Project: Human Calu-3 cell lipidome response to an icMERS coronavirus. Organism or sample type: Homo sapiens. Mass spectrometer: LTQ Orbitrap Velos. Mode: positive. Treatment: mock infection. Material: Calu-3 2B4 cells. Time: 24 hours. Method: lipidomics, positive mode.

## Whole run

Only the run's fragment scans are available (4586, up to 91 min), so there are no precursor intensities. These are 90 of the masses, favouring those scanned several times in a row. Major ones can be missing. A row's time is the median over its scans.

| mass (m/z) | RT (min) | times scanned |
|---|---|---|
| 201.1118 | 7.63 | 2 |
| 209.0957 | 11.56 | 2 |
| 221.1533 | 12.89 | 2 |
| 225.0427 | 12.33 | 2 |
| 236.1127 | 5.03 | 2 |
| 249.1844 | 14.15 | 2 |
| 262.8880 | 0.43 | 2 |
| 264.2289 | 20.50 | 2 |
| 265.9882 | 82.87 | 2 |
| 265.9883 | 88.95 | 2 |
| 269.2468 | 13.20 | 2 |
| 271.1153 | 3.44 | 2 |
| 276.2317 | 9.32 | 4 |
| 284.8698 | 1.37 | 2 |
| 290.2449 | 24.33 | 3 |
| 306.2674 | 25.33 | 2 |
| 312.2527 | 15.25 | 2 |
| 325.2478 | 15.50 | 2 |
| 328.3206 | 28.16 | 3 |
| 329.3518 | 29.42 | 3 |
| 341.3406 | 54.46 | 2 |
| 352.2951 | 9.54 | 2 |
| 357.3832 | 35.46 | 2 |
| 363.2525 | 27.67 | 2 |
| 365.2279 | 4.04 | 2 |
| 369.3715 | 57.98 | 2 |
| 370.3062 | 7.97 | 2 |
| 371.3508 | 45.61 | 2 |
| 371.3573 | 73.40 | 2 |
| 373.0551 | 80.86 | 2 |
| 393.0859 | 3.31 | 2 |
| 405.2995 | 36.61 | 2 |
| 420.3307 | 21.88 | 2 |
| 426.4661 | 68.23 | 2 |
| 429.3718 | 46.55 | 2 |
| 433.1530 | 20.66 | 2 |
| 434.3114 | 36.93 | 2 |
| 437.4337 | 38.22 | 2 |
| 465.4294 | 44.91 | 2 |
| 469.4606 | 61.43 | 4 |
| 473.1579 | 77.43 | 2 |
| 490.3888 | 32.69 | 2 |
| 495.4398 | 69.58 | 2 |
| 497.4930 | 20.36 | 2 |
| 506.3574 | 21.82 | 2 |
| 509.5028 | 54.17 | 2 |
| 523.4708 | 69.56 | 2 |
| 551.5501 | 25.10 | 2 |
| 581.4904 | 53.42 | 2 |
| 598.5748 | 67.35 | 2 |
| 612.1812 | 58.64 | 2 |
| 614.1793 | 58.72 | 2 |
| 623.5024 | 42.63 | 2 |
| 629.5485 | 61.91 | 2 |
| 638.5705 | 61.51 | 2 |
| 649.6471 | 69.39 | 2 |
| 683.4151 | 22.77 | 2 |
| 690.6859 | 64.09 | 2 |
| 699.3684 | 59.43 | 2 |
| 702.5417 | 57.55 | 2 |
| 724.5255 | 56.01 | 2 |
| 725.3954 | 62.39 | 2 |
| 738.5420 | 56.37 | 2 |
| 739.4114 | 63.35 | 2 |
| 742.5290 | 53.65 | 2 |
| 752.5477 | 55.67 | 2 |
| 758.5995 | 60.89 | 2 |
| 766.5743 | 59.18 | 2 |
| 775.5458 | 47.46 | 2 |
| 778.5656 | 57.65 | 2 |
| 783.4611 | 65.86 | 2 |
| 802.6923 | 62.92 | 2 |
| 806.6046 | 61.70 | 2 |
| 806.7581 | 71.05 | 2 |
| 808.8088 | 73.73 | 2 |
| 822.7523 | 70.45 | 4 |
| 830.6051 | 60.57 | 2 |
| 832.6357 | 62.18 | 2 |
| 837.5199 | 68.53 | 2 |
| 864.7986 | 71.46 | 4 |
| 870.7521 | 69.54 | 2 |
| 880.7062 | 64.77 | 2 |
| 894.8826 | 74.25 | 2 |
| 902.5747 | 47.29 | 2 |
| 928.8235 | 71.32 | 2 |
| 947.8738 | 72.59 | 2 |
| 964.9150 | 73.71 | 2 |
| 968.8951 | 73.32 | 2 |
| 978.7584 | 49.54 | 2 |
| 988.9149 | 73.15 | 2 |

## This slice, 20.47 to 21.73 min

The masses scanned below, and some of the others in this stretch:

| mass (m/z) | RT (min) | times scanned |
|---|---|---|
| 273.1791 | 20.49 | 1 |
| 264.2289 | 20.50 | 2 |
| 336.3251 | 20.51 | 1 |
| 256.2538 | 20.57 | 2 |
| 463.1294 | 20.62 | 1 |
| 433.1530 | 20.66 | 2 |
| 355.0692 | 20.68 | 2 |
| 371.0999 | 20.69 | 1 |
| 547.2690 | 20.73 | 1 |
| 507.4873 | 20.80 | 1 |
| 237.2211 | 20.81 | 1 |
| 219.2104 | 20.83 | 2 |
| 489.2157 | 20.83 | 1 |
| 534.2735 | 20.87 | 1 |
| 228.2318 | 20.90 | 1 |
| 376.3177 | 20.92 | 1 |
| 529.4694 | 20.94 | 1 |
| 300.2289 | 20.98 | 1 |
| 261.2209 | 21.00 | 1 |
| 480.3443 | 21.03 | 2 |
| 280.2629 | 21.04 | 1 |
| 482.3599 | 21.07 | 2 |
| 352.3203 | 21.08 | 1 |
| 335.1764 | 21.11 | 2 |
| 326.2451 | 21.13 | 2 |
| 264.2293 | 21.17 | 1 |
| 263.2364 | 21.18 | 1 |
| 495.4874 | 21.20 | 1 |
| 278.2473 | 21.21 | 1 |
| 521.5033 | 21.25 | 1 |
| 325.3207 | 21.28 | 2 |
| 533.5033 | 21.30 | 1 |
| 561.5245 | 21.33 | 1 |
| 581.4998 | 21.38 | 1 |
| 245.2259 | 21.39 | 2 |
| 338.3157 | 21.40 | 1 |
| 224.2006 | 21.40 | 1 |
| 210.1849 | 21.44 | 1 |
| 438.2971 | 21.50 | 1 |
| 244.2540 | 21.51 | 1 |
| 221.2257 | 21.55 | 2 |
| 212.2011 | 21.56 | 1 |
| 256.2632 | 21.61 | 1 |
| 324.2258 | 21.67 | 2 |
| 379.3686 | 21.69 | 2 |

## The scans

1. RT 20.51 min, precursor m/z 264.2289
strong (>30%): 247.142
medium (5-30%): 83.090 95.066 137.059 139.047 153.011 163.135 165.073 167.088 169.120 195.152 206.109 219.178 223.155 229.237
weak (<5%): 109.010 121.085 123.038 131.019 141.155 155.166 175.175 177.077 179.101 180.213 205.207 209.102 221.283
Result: Tentative composition C15H31NNaO+. Another ion of the same compound would help confirm this. Some main peaks are unassigned, so the spectrum may be mixed.

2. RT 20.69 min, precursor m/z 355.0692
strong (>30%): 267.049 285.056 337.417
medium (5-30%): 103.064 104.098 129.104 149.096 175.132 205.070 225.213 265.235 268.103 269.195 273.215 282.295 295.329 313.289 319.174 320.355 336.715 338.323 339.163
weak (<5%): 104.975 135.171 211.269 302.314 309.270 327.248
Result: Reads as siloxane background ion. A better scan would help confirm this. (p = 0.93)

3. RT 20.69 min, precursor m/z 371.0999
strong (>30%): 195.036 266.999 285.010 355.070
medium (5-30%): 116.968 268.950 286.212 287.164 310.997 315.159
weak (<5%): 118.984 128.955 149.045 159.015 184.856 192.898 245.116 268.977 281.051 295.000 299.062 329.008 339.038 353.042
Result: Reads as siloxane background ion. (p = 0.95)

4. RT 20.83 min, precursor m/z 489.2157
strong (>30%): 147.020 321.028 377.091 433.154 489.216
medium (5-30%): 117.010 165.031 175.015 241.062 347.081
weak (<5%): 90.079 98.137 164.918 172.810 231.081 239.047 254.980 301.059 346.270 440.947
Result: Losses from the precursor: C4H8 to 433.154. Candidate ion formulas, none certain: C23H39O7P2+, score 0.32; C28H35NaO4P+, score 0.15. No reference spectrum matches.

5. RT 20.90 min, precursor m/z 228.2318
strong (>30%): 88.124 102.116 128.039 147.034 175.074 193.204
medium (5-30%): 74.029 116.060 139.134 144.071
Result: Tentative composition C14H30NO+. Some main peaks are unassigned, so the spectrum may be mixed.

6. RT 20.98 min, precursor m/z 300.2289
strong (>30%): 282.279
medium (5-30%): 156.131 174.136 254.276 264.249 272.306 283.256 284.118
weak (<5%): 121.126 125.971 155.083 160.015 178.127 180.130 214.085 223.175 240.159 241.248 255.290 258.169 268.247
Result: Composition C18H31NNaO+; not identified further. Another ion of the same compound would help confirm this. Some main peaks are unassigned, so the spectrum may be mixed.

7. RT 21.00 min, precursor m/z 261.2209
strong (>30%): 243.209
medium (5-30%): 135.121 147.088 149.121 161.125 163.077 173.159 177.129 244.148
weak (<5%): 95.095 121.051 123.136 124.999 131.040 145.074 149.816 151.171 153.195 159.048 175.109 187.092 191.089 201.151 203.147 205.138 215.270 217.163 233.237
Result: Composition C18H29O+; not identified further. A better scan would help confirm this.

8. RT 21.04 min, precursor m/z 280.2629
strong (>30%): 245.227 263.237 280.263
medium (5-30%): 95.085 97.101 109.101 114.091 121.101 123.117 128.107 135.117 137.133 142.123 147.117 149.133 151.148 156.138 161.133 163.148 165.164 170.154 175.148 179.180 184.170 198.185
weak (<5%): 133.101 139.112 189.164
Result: Likely the lipid FA 18:2 amide (C18H33NO, [M+H]+). (p = 0.75).
Peak formulas, by exact mass:
- 280.263 = C18H34NO+ (precursor)
- 263.237 = C18H31O+
- 245.227 = C18H29+
- 198.185 = C12H24NO+
- 184.170 = C11H22NO+
- 179.180 = C13H23+
- 170.154 = C10H20NO+
- 165.164 = C12H21+
- 163.148 = C12H19+
- 156.138 = C9H18NO+
- 151.148 = C11H19+
- 149.133 = C11H17+
- 147.117 = C11H15+
- 142.123 = C8H16NO+
- 139.112 = C9H15O+
- 137.133 = C10H17+
- 135.117 = C10H15+
- 133.101 = C10H13+
- 128.107 = C7H14NO+
- 123.117 = C9H15+
- 121.101 = C9H13+
- 114.091 = C6H12NO+
- 109.101 = C8H13+
- 97.101 = C7H13+
- 95.085 = C7H11+

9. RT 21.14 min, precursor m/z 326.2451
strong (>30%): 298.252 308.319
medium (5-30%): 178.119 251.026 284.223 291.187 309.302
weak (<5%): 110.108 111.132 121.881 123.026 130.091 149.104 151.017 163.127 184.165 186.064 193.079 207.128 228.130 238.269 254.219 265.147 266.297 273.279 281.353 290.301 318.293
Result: Tentatively the lipid FA 20:4 amide (C20H33NO, [M+Na]+). Another ion of the same compound would help confirm this. (p = 0.84).
Peak formulas, by exact mass:
- 298.252 = C19H33NNa+
- 178.119 = C9H17NNaO+

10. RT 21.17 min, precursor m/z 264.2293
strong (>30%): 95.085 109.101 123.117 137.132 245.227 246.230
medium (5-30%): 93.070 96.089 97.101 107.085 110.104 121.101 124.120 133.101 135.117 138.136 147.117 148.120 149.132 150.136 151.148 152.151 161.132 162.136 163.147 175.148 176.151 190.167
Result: Small ions: 97.101 C7H13+. No confident formula. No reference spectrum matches.

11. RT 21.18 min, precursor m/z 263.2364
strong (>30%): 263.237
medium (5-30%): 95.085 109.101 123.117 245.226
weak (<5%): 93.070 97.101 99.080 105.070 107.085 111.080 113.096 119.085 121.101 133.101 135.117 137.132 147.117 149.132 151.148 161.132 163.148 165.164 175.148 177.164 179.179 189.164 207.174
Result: Likely the lipid FA 18:2 (C18H32O2, [M+H-H2O]+). (p = 0.72).
Peak formulas, by exact mass:
- 263.237 = C18H31O+ (precursor)
- 245.226 = C18H29+
- 207.174 = C14H23O+
- 189.164 = C14H21+
- 179.179 = C13H23+
- 177.164 = C13H21+
- 175.148 = C13H19+
- 165.164 = C12H21+
- 163.148 = C12H19+
- 161.132 = C12H17+
- 151.148 = C11H19+
- 149.132 = C11H17+
- 147.117 = C11H15+
- 137.132 = C10H17+
- 135.117 = C10H15+
- 133.101 = C10H13+
- 123.117 = C9H15+
- 121.101 = C9H13+
- 119.085 = C9H11+
- 113.096 = C7H13O+
- 109.101 = C8H13+
- 107.085 = C8H11+
- 105.070 = C8H9+
- 99.080 = C6H11O+
- 97.101 = C7H13+
- 95.085 = C7H11+
- 93.070 = C7H9+

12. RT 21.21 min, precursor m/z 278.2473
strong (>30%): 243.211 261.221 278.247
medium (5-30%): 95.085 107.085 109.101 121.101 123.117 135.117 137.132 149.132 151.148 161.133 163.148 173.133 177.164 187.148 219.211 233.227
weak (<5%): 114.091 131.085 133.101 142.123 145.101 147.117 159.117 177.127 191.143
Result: Composition C18H32NO+; not identified further. (p = 0.99).
Peak formulas, by exact mass:
- 278.247 = C18H32NO+ (precursor)
- 261.221 = C18H29O+
- 243.211 = C18H27+
- 233.227 = C17H29+
- 219.211 = C16H27+
- 177.164 = C13H21+
- 163.148 = C12H19+
- 161.133 = C12H17+
- 151.148 = C11H19+
- 149.132 = C11H17+
- 147.117 = C11H15+
- 145.101 = C11H13+
- 142.123 = C8H16NO+
- 137.132 = C10H17+
- 135.117 = C10H15+
- 123.117 = C9H15+
- 121.101 = C9H13+
- 109.101 = C8H13+
- 107.085 = C8H11+
- 95.085 = C7H11+

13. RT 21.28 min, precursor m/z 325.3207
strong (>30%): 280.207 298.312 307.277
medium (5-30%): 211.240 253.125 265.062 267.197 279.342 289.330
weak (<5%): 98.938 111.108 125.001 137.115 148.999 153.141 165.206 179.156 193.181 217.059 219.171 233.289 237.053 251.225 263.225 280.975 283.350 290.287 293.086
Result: Composition C20H41N2O+; not identified further. A better scan would help confirm this. Some main peaks are unassigned, so the spectrum may be mixed.

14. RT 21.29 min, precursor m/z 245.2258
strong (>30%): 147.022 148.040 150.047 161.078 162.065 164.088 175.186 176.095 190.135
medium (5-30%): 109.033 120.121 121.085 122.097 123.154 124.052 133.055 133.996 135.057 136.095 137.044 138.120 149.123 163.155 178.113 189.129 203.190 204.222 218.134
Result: No confident formula. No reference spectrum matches.

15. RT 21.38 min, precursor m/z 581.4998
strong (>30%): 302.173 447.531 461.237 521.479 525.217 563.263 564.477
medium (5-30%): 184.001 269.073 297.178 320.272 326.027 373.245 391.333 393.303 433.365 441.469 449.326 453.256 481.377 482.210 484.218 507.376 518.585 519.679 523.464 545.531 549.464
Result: Tentative composition C36H66N2NaO2+. Another ion of the same compound would help confirm this.

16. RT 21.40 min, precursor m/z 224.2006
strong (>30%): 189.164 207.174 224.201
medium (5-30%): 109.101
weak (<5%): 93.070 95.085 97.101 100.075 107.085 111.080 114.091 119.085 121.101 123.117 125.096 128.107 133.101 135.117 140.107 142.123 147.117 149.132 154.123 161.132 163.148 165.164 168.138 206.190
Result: Tentatively the lipid FA 14:2 amide (C14H25NO, [M+H]+). (p = 0.75).
Peak formulas, by exact mass:
- 224.201 = C14H26NO+ (precursor)
- 207.174 = C14H23O+
- 189.164 = C14H21+
- 165.164 = C12H21+
- 163.148 = C12H19+
- 161.132 = C12H17+
- 149.132 = C11H17+
- 147.117 = C11H15+
- 142.123 = C8H16NO+
- 128.107 = C7H14NO+
- 125.096 = C8H13O+
- 123.117 = C9H15+
- 114.091 = C6H12NO+
- 109.101 = C8H13+
- 107.085 = C8H11+
- 95.085 = C7H11+

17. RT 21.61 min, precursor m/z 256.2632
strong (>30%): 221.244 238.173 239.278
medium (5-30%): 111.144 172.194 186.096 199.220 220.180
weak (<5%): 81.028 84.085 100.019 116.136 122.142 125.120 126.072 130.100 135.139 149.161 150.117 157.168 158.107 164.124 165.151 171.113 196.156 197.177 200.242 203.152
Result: Tentative composition C16H34NO+. Some main peaks are unassigned, so the spectrum may be mixed.

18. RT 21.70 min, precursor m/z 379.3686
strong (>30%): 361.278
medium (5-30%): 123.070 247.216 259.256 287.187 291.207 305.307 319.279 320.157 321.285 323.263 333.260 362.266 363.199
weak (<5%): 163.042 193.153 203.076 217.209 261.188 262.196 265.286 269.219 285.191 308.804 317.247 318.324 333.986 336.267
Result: Tentative composition C24H47N2O+. A better scan would help confirm this. Some main peaks are unassigned, so the spectrum may be mixed.

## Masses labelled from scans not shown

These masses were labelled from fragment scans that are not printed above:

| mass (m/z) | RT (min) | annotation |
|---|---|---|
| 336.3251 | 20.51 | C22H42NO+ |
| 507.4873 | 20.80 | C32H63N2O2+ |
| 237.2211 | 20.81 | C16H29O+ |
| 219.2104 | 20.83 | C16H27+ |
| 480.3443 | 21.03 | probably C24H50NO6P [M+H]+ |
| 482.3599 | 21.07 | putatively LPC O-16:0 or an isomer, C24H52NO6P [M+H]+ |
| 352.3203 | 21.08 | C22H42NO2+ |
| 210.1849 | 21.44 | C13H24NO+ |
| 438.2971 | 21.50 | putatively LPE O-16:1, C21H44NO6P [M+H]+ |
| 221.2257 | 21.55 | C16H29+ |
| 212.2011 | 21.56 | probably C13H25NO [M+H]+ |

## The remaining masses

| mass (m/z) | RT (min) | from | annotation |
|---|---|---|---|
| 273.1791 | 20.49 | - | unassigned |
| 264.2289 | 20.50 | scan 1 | tentatively C15H31NNaO+ (the spectrum may be mixed) |
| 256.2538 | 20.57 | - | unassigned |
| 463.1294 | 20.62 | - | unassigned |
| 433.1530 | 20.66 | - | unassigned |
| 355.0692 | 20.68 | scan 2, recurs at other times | probably a siloxane background ion (perhaps background, or a peak's tail) |
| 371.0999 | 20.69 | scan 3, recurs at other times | probably a siloxane background ion (perhaps background, or a peak's tail) |
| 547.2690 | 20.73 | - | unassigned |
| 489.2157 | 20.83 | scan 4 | unassigned |
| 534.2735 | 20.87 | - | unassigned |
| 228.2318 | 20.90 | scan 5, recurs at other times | tentatively C14H30NO+ (the spectrum may be mixed) (perhaps background, or a peak's tail) |
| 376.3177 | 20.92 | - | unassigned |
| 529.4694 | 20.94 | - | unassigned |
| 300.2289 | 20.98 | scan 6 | probably C18H31NNaO+ (the spectrum may be mixed) |
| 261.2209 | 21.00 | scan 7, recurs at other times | probably C18H29O+ (perhaps background, or a peak's tail) |
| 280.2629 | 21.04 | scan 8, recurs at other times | likely FA 18:2 amide, C18H33NO [M+H]+ (perhaps background, or a peak's tail) |
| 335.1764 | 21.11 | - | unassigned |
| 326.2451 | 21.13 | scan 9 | tentatively FA 20:4 amide, C20H33NO [M+Na]+ |
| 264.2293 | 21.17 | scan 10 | unassigned |
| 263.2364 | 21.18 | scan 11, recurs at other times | likely FA 18:2, C18H32O2 [M+H-H2O]+ (perhaps background, or a peak's tail) |
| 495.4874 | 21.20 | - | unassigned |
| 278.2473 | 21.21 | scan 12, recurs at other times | C18H32NO+ (perhaps background, or a peak's tail) |
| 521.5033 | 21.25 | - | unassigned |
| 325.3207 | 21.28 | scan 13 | probably C20H41N2O+ (the spectrum may be mixed) |
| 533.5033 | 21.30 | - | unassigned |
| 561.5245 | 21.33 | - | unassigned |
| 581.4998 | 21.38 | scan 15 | tentatively C36H66N2NaO2+ |
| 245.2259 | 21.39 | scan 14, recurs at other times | unassigned (perhaps background, or a peak's tail) |
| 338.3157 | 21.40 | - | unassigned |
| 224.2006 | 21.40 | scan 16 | tentatively FA 14:2 amide, C14H25NO [M+H]+ |
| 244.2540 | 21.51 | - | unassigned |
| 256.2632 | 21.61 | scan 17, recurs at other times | tentatively C16H34NO+ (the spectrum may be mixed) (perhaps background, or a peak's tail) |
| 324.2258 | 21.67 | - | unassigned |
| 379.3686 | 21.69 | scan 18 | tentatively C24H47N2O+ (the spectrum may be mixed) |